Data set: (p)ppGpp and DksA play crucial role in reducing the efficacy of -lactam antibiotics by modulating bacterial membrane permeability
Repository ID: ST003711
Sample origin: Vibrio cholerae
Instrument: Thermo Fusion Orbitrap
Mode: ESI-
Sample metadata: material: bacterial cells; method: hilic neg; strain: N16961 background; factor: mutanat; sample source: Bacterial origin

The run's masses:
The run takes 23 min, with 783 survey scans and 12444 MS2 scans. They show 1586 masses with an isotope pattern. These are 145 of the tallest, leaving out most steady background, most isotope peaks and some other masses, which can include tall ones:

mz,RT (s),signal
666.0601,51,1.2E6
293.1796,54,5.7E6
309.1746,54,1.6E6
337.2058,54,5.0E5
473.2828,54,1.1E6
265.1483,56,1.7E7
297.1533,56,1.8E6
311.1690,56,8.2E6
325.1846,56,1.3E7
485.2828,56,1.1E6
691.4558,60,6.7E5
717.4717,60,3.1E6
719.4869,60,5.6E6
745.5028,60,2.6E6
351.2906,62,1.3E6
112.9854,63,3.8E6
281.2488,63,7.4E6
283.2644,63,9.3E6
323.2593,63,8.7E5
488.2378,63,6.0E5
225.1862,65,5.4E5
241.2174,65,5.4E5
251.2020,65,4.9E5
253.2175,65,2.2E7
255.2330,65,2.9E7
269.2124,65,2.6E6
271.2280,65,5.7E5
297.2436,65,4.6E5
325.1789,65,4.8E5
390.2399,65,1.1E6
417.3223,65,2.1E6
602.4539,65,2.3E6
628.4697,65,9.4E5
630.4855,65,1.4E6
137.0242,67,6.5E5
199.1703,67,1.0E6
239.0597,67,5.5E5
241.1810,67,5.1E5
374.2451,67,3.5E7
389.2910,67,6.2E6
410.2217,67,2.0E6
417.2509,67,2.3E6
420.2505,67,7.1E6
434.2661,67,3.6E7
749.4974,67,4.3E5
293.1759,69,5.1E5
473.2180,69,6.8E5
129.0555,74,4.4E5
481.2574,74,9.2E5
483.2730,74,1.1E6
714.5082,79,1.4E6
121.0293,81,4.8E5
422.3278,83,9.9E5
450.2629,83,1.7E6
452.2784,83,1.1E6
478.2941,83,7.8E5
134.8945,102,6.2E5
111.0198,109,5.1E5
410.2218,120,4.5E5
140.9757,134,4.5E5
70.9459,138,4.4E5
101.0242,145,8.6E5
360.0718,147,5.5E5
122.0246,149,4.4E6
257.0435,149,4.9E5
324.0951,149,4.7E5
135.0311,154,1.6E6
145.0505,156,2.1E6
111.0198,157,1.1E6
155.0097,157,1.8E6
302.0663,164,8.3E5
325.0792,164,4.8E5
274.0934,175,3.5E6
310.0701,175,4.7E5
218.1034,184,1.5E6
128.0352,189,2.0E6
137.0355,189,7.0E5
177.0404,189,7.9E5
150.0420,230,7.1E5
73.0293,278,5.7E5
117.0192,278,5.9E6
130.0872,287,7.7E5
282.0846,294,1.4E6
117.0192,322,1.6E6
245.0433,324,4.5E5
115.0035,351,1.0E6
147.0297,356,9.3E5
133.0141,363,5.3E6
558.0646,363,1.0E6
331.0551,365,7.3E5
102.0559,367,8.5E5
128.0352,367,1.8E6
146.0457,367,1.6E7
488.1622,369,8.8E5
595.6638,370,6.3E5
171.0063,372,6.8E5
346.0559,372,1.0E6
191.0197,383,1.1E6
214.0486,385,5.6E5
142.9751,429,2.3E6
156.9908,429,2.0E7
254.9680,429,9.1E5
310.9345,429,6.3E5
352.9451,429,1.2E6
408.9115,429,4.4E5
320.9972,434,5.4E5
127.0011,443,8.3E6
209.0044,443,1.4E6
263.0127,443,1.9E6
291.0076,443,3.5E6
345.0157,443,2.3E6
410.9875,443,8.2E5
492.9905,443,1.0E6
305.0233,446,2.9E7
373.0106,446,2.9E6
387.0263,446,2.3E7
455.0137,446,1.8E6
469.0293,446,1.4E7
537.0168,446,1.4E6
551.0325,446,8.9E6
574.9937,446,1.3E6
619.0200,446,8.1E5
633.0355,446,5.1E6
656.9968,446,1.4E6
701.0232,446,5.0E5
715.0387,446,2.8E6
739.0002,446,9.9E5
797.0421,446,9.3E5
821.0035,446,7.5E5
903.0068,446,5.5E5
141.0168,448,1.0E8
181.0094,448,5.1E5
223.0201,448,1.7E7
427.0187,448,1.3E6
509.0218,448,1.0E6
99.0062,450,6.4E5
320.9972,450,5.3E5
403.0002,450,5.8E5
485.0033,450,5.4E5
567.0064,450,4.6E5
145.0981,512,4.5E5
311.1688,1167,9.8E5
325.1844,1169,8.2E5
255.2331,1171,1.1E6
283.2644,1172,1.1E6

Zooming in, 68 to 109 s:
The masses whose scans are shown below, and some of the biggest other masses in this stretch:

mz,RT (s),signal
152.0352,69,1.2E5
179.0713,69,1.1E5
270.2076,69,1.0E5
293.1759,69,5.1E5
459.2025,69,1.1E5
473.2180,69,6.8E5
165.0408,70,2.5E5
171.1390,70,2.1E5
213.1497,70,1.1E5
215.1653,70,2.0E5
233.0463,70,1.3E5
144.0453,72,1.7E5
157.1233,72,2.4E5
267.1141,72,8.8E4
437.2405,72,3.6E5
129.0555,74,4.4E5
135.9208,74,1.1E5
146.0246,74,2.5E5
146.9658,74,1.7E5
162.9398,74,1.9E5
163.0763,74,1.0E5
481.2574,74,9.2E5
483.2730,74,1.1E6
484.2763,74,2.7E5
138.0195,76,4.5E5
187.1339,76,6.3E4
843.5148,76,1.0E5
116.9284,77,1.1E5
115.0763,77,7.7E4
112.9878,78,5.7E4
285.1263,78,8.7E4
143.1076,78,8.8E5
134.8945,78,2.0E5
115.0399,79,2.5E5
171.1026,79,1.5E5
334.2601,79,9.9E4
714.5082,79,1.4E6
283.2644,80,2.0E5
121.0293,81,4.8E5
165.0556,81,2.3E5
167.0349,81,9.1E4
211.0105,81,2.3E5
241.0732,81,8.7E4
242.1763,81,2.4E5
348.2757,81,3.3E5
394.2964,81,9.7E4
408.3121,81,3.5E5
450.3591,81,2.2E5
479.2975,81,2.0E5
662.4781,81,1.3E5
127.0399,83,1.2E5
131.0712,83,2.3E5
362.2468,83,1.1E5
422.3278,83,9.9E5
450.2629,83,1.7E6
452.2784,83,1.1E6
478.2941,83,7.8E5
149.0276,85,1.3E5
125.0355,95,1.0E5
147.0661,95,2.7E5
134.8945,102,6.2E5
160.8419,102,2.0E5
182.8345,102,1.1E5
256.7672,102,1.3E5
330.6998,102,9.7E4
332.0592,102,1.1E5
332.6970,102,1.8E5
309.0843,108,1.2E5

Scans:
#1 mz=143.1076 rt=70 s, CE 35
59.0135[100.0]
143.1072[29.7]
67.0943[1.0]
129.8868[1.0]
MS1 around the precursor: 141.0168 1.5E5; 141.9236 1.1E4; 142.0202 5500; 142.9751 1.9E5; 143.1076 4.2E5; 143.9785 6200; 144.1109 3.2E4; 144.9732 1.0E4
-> C8H15O2-; most likely C8H16O2 as [M-H]-. No structure assigned. Estimated probability 0.73.
Chance of each structure for C8H16O2 [M-H]-: Hexyl acetate, CCCCCCOC(C)=O (25%); not listed (75%)
Peak assignments: 143.1072 C8H15O2- (precursor); 59.0135 C2H3O2-

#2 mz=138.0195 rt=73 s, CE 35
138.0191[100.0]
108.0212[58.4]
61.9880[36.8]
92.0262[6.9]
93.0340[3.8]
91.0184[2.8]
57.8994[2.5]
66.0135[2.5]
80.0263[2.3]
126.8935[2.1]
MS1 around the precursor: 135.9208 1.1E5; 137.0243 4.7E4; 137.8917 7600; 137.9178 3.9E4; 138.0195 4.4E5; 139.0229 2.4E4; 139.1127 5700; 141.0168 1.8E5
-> Composition C6H4NO3-; not identified further.

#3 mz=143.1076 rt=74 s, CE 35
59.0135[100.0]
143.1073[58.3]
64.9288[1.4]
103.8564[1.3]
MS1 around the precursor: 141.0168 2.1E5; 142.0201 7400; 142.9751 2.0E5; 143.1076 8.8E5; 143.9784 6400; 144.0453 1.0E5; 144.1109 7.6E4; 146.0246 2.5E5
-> C8H15O2-; most likely C8H16O2 as [M-H]-. No structure assigned. Estimated probability 0.78.
Chance of each structure for C8H16O2 [M-H]-: Hexyl acetate, CCCCCCOC(C)=O (25%); not listed (75%)
Peak assignments: 143.1073 C8H15O2- (precursor); 59.0135 C2H3O2-

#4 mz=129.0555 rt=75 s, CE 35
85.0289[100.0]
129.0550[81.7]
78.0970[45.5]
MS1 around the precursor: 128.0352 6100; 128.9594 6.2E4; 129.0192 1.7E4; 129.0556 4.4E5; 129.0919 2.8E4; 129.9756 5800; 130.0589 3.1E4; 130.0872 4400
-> Composition C6H9O3-; not identified further. This scan alone may not settle the call. Estimated probability 0.98.
Peak assignments: 129.0550 C6H9O3- (precursor); 85.0289 C4H5O2-

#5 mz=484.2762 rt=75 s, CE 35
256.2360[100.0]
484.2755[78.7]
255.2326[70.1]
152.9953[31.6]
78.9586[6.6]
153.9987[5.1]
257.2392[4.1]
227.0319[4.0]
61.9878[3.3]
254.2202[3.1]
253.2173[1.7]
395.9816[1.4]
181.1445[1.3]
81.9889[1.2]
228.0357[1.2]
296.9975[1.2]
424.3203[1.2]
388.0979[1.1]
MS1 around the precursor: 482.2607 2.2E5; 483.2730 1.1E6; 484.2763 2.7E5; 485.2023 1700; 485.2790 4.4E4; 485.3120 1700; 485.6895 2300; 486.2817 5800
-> Composition C22H44O9P-; not identified further. Estimated probability 0.97. Likely class: Glycerophospholipids. What was isolated is the M+1 isotope of that ion.

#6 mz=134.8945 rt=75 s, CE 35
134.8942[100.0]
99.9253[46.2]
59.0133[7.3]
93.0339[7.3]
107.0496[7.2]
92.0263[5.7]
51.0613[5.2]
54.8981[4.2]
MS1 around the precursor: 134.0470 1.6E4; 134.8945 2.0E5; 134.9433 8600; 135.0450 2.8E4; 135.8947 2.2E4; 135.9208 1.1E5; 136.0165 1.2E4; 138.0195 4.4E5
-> No confident match or formula.

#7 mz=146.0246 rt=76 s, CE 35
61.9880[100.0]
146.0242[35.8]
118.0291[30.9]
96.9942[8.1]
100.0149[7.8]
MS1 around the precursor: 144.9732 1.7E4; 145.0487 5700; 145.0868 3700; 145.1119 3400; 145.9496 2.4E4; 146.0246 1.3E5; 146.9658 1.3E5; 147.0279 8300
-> Ion formula probably C8H4NO2-. Much of the strong signal is not assigned to this ion.

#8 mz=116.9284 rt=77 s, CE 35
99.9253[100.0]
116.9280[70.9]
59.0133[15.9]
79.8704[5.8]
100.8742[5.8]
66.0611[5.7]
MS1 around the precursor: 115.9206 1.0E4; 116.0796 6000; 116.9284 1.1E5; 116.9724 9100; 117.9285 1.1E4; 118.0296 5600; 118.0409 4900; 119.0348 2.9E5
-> Likely inorganic or metal-containing ion. Estimated probability 0.65.

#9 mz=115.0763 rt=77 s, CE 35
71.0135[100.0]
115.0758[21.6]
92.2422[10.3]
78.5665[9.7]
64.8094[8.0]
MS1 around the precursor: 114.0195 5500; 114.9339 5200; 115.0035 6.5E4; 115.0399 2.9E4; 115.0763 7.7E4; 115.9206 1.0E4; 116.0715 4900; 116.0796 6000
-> Composition C6H11O2-; not identified further. This scan alone may not settle the call. Estimated probability 0.93. The spectrum may be mixed.
Peak assignments: 115.0758 C6H11O2- (precursor); 71.0135 C3H3O2-

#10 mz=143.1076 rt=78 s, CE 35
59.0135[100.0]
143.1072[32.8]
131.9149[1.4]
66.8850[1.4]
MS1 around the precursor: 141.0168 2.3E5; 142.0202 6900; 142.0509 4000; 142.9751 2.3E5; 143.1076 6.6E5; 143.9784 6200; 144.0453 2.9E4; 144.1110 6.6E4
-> C8H15O2-; most likely C8H16O2 as [M-H]-. No structure assigned. Estimated probability 0.76.
Chance of each structure for C8H16O2 [M-H]-: Hexyl acetate, CCCCCCOC(C)=O (25%); not listed (75%)
Peak assignments: 143.1072 C8H15O2- (precursor); 59.0135 C2H3O2-

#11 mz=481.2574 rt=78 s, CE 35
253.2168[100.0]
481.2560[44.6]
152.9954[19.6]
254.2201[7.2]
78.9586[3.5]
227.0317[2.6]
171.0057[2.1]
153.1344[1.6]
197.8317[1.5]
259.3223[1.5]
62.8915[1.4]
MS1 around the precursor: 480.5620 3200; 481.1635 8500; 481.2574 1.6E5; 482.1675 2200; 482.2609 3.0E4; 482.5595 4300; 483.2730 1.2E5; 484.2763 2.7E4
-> [M-H]- of LPG 16:1, C22H43O9P (rule-based lipid annotation). The chain is known only by its carbons and double bonds.
Peak assignments: 481.2560 C22H42O9P- (precursor); 253.2168 C16H29O2-; 152.9954 C3H6O5P-

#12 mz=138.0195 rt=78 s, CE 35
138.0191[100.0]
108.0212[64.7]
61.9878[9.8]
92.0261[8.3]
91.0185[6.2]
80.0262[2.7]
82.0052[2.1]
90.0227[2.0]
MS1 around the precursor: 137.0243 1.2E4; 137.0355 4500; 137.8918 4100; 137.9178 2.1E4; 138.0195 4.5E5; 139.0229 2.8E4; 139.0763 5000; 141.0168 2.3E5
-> Composition C6H4NO3-; not identified further.

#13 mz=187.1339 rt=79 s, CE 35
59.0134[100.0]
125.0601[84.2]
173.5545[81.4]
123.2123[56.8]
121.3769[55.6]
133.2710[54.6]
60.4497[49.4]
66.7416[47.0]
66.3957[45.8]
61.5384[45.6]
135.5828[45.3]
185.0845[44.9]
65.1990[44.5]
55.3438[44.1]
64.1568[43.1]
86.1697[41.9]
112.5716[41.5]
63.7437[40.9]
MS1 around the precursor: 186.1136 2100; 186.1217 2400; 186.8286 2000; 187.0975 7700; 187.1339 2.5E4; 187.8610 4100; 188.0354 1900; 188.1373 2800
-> C10H19O3-; most likely C10H20O3 as [M-H]-. No structure assigned. Much of the strong signal is not assigned to this ion.

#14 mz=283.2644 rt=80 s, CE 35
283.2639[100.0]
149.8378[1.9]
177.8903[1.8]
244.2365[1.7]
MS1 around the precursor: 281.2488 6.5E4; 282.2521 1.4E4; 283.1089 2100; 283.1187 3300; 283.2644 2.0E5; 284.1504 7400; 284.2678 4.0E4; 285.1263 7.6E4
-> Ion formula probably C18H35O2-.

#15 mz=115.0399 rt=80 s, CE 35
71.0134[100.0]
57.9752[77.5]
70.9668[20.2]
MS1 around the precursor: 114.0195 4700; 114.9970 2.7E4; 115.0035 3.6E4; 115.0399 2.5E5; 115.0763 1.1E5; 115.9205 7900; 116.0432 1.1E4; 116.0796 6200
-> Composition C5H7O3-; not identified further. This scan alone may not settle the call. Estimated probability 0.92.
Peak assignments: 71.0134 C3H3O2-

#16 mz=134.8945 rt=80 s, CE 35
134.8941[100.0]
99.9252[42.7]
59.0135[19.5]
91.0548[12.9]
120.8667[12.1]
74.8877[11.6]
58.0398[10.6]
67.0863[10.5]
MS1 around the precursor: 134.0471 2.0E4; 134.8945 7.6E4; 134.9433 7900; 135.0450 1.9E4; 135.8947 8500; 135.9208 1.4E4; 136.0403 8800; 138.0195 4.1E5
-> Unknown.

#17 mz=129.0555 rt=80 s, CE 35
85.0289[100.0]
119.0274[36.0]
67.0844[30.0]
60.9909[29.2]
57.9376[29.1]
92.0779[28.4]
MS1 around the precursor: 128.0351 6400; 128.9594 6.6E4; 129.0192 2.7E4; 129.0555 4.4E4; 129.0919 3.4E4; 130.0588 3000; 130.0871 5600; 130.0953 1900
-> Composition C6H9O3-; not identified further. This scan alone may not settle the call. Much of the strong signal is not assigned to this ion. The spectrum may be mixed.

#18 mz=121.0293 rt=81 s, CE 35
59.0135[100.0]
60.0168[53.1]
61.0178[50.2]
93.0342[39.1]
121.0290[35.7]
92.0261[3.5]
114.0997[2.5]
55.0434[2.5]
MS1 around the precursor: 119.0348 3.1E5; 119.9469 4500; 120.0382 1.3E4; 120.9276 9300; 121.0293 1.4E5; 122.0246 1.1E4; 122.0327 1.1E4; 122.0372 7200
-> C7H5O2-; most likely C7H6O2 as [M-H]-. No structure assigned.

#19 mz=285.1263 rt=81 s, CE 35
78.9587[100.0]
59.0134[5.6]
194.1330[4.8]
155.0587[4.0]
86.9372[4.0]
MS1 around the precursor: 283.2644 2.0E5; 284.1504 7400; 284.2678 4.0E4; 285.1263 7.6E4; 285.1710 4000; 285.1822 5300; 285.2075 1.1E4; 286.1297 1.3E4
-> Ion formula probably C14H22O4P-. Estimated probability 0.66.
Chance of each structure for C14H23O4P [M-H]-: (4-octylphenyl) dihydrogen phosphate, CCCCCCCCc1ccc(OP(=O)(O)O)cc1 (26%); not listed (74%)
Peak assignments: 78.9587 O3P-

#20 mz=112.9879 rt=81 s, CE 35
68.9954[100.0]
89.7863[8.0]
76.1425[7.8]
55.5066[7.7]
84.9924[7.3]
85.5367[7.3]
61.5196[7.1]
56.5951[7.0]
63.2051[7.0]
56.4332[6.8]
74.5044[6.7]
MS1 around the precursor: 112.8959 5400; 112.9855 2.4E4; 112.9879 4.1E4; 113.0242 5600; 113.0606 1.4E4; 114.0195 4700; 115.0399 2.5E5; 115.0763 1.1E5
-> Ion formula probably C4HO4-. May be an in-source fragment. The spectrum may be mixed.

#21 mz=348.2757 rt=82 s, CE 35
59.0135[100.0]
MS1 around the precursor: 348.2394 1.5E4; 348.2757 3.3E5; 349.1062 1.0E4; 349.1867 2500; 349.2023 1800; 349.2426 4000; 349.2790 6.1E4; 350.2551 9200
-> Composition C18H38NO5-; not identified further. This scan alone may not settle the call. Estimated probability 0.94.
Chance of each structure for C18H39NO5 [M-H]-: 6-(dodecylamino)hexane-1,2,3,4,5-pentol, CCCCCCCCCCCCNCC(O)C(O)C(O)C(O)CO (12%); not listed (88%)
Peak assignments: 59.0135 C2H3O2-

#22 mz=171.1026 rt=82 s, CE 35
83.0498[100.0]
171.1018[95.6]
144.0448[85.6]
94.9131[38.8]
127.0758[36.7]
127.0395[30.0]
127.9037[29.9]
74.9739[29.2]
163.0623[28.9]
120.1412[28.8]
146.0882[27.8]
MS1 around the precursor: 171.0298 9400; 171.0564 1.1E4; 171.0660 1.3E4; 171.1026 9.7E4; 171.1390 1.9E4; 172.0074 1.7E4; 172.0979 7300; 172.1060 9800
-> Ion formula probably C9H15O3-.

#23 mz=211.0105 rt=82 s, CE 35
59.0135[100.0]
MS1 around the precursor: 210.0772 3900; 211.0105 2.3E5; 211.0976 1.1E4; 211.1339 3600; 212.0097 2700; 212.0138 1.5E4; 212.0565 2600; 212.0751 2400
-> Ion formula probably C6H11O4S2-. This scan alone may not settle the call. Estimated probability 0.89.
Peak assignments: 59.0135 C2H3O2-

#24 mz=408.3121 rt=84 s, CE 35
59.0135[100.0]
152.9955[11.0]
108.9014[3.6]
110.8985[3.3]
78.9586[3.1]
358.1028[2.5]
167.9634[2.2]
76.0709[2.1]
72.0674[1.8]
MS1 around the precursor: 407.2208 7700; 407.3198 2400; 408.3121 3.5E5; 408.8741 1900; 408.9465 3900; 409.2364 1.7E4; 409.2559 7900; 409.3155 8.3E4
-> Ion formula probably C24H42NO4-. This scan alone may not settle the call. Estimated probability 0.80.
Peak assignments: 59.0135 C2H3O2-

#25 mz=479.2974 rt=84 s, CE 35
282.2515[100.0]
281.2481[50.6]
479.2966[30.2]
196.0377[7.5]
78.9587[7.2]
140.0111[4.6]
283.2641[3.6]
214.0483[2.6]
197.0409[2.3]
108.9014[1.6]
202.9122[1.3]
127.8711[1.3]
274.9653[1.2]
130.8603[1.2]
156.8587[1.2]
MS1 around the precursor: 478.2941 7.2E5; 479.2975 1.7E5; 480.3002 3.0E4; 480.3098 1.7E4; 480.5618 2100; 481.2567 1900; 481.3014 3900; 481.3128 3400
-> Composition C23H45NO7P-; not identified further. What was isolated is the M+1 isotope of that ion.

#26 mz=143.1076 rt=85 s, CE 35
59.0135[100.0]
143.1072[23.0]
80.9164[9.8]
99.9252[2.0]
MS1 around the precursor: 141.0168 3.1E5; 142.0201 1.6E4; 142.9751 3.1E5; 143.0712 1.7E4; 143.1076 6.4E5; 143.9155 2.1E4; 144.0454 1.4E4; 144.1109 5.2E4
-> C8H15O2-; most likely C8H16O2 as [M-H]-. No structure assigned. Estimated probability 0.79.
Chance of each structure for C8H16O2 [M-H]-: Hexyl acetate, CCCCCCOC(C)=O (9%); octanoate, CCCCCCCC(=O)O (9%); not listed (82%)
Peak assignments: 143.1072 C8H15O2- (precursor); 59.0135 C2H3O2-

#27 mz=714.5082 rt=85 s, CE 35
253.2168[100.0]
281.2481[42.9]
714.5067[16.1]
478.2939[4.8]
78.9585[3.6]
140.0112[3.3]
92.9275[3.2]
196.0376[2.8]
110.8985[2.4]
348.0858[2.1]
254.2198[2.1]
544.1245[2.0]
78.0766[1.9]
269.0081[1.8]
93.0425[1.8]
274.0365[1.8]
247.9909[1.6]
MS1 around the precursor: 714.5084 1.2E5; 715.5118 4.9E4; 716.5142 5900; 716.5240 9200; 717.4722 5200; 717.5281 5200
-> Level 3: PE 16:1_18:1 | C39H74NO8P | [M-H]-.
Peak assignments: 714.5067 C39H73NO8P- (precursor); 281.2481 C18H33O2-; 253.2168 C16H29O2-

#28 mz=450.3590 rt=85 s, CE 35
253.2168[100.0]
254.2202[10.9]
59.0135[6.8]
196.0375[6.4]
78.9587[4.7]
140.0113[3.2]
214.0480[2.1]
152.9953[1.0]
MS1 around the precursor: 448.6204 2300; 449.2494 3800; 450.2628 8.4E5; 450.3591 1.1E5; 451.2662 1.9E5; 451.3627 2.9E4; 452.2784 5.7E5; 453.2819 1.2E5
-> Composition C27H48NO4-; not identified further. This scan alone may not settle the call. Estimated probability 0.94. The spectrum may be mixed.
Peak assignments: 253.2168 C16H29O2-; 59.0135 C2H3O2-

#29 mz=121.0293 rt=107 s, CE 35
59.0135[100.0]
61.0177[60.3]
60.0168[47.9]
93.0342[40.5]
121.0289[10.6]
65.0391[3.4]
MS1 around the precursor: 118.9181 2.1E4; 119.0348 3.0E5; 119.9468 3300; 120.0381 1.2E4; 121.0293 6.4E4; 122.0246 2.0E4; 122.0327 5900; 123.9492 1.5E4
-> C7H5O2-; most likely C7H6O2 as [M-H]-. No structure assigned.

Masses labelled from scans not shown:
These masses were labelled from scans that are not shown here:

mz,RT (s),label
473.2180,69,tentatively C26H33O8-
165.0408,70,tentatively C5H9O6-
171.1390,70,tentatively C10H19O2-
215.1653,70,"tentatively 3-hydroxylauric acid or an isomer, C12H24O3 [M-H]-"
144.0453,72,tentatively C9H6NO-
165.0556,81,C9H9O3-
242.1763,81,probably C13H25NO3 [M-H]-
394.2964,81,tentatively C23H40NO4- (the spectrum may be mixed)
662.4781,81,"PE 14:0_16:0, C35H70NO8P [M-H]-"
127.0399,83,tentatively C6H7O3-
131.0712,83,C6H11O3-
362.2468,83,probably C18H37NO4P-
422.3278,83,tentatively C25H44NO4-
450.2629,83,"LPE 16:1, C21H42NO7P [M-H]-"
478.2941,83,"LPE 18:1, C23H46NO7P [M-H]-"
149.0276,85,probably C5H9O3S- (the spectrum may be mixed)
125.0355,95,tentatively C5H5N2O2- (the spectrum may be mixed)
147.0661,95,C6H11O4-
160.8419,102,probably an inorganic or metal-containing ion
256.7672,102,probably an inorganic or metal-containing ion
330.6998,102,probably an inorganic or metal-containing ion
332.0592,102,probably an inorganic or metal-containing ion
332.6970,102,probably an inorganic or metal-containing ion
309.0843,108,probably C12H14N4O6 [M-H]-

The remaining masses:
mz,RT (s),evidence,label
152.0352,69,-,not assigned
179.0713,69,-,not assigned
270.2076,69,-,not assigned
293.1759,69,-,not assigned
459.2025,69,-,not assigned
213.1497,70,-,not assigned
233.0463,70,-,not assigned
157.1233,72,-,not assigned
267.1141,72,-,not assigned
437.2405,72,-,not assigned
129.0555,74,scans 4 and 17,probably C6H9O3-
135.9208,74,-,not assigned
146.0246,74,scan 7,tentatively C8H4NO2- (the spectrum may be mixed)
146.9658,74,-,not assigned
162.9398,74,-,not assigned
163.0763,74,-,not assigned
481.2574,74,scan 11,"LPG 16:1, C22H43O9P [M-H]-"
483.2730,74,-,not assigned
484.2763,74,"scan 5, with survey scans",probably an isotope peak of 483.2730
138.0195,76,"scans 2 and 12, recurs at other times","probably C6H4NO3- (perhaps background, or a peak's tail)"
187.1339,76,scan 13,probably C10H20O3 [M-H]- (the spectrum may be mixed)
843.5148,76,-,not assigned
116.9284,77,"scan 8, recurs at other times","probably an inorganic or metal-containing ion (perhaps background, or a peak's tail)"
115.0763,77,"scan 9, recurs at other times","probably C6H11O2- (the spectrum may be mixed) (perhaps background, or a peak's tail)"
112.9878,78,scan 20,tentatively C4HO4- (the spectrum may be mixed)
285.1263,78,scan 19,tentatively C14H22O4P-
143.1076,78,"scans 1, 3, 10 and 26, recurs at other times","probably C8H16O2 [M-H]- (perhaps background, or a peak's tail)"
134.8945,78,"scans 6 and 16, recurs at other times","not assigned (perhaps background, or a peak's tail)"
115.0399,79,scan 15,probably C5H7O3-
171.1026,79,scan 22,tentatively C9H15O3-
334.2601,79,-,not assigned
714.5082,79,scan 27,"PE 16:1_18:1, C39H74NO8P [M-H]-"
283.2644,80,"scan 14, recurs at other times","tentatively C18H35O2- (perhaps background, or a peak's tail)"
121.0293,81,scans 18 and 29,probably C7H6O2 [M-H]-
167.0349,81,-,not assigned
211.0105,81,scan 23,tentatively C6H11O4S2-
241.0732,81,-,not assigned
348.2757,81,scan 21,probably C18H38NO5-
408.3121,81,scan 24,tentatively C24H42NO4-
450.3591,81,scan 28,probably C27H48NO4- (the spectrum may be mixed)
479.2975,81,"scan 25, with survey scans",probably an isotope peak of 478.2941
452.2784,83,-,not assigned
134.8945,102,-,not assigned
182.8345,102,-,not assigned